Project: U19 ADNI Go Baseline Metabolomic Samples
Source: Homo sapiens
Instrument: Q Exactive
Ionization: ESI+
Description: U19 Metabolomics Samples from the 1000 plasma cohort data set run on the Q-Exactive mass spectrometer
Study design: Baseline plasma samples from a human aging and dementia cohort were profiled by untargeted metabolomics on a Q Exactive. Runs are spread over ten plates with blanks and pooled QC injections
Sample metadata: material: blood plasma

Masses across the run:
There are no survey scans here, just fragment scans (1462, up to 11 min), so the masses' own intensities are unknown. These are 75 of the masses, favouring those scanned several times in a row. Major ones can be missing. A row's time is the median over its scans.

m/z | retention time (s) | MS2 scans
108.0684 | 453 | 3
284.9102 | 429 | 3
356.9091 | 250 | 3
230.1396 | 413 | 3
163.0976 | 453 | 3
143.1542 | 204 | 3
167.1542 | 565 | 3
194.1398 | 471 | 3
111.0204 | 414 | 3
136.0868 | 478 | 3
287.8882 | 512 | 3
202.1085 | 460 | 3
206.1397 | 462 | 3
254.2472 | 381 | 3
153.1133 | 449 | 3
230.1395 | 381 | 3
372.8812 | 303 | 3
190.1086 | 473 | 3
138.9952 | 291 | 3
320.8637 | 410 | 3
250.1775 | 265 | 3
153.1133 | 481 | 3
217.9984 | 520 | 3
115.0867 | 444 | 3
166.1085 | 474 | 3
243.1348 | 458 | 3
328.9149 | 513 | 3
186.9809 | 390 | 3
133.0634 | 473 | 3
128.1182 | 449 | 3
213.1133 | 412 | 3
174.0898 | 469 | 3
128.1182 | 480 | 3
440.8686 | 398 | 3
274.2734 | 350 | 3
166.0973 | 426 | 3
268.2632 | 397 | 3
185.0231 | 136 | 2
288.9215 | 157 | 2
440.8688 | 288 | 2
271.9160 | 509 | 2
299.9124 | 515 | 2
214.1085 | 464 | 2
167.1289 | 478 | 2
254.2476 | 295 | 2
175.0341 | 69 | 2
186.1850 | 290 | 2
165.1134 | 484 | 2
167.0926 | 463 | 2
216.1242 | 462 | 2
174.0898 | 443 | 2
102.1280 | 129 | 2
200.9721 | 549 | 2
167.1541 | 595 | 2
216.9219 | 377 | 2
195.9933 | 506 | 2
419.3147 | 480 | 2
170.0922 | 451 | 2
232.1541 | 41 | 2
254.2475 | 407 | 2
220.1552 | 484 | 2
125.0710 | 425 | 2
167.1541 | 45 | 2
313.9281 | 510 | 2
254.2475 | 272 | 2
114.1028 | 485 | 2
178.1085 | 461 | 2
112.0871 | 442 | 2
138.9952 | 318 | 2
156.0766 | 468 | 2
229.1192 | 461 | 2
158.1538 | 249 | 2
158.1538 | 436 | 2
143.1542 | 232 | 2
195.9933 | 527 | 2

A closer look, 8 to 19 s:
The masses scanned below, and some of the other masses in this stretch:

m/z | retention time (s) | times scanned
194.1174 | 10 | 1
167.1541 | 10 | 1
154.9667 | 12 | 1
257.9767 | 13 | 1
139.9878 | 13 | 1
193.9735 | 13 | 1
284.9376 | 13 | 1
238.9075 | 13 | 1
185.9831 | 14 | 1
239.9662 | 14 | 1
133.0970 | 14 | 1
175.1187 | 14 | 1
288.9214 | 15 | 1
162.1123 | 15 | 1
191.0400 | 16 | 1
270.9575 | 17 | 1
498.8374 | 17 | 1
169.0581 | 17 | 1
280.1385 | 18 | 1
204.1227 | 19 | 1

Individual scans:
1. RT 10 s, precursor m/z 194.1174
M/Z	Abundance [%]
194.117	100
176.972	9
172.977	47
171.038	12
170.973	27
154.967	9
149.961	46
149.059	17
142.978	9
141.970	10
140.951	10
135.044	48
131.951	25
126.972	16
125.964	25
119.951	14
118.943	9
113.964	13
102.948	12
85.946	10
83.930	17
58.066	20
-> The ion is C11H16NO2+. A better scan would help confirm this. Some main peaks are unassigned, so the spectrum may be mixed.

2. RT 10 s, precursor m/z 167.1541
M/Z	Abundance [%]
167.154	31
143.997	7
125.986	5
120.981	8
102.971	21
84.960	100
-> Ion formula probably C10H19N2+. The call may need more than this one scan. Some main peaks are unassigned, so the spectrum may be mixed.

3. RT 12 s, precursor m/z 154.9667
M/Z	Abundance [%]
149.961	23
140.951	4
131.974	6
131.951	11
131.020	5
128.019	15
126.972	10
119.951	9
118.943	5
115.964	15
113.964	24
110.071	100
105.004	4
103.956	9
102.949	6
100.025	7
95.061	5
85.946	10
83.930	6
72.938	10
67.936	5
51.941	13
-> Reads as inorganic or metal-containing ion. A better scan would help confirm this. Confidence 0.78.

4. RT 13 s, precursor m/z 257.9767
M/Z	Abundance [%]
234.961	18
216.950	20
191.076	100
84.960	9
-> Reads as inorganic or metal-containing ion. Confidence 0.80.

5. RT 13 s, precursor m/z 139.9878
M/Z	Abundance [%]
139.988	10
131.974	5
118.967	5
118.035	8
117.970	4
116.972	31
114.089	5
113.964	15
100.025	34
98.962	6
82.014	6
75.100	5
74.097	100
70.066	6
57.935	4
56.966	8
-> Reads as inorganic or metal-containing ion. A better scan would help confirm this. Confidence 0.78.

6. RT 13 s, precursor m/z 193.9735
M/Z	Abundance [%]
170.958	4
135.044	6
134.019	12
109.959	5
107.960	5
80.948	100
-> Reads as inorganic or metal-containing ion. Confidence 0.80.

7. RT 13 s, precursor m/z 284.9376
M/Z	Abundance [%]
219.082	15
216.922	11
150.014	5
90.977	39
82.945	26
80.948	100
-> Reads as inorganic or metal-containing ion. Confidence 0.80.

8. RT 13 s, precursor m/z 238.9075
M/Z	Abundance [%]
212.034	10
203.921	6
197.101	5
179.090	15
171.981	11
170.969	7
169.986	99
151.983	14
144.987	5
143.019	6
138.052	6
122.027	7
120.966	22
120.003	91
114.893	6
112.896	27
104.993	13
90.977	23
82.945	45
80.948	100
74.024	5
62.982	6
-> Reads as inorganic or metal-containing ion. Confidence 0.65.

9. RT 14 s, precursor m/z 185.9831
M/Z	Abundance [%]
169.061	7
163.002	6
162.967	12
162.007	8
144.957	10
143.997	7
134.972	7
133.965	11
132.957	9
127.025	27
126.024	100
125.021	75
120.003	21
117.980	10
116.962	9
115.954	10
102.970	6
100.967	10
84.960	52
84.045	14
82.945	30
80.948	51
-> Reads as inorganic or metal-containing ion. Confidence 0.80.

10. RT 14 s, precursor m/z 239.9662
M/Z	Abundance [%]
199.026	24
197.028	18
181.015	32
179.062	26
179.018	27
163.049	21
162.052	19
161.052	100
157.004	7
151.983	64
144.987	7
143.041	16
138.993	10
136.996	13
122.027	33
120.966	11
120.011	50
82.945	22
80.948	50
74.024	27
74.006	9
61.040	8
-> Reads as inorganic or metal-containing ion. A better scan would help confirm this. Confidence 0.78.

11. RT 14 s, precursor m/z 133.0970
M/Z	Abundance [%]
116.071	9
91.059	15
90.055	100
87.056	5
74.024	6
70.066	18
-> C5H13N2O2+; most likely C5H12N2O2 as [M+H]+. No structure assigned. Confidence 0.77.

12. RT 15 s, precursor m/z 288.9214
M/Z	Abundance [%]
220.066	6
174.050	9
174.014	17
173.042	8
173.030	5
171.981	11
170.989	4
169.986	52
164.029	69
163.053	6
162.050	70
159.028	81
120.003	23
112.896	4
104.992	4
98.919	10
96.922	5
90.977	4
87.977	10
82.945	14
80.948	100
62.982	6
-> Reads as inorganic or metal-containing ion. A better scan would help confirm this. Confidence 0.78.

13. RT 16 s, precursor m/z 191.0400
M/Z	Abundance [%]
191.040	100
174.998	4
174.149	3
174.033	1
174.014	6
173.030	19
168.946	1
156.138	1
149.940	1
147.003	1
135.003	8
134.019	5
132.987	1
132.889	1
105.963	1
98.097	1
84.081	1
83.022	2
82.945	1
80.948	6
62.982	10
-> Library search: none. Formula: undetermined. Mass differences fit NH3 to 174.014, H2O to 173.030.

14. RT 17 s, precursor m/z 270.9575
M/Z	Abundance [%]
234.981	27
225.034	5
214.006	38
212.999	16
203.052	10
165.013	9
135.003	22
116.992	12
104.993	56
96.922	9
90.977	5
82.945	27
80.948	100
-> Reads as inorganic or metal-containing ion. A better scan would help confirm this. Confidence 0.78.

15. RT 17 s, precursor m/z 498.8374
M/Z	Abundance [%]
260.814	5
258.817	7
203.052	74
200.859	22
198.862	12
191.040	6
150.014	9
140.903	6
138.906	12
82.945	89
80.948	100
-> Reads as inorganic or metal-containing ion. Confidence 0.80.

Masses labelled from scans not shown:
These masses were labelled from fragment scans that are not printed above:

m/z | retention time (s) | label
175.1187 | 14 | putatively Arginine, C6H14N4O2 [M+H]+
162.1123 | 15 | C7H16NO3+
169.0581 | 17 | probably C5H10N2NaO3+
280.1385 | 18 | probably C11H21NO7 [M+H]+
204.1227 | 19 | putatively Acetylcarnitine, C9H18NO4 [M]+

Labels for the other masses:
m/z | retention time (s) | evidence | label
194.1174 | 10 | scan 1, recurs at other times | probably C11H16NO2+ (the spectrum may be mixed) (perhaps background, or a peak's tail)
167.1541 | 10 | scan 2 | tentatively C10H19N2+ (the spectrum may be mixed)
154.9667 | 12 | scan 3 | probably an inorganic or metal-containing ion
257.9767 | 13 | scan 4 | probably an inorganic or metal-containing ion
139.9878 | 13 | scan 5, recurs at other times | probably an inorganic or metal-containing ion (perhaps background, or a peak's tail)
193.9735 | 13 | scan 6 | probably an inorganic or metal-containing ion
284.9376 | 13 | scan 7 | probably an inorganic or metal-containing ion
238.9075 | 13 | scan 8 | probably an inorganic or metal-containing ion
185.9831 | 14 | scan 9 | probably an inorganic or metal-containing ion
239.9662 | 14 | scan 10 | probably an inorganic or metal-containing ion
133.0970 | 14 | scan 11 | probably C5H12N2O2 [M+H]+
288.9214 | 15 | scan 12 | probably an inorganic or metal-containing ion
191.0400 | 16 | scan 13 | unassigned
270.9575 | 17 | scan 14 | probably an inorganic or metal-containing ion
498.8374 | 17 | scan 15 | probably an inorganic or metal-containing ion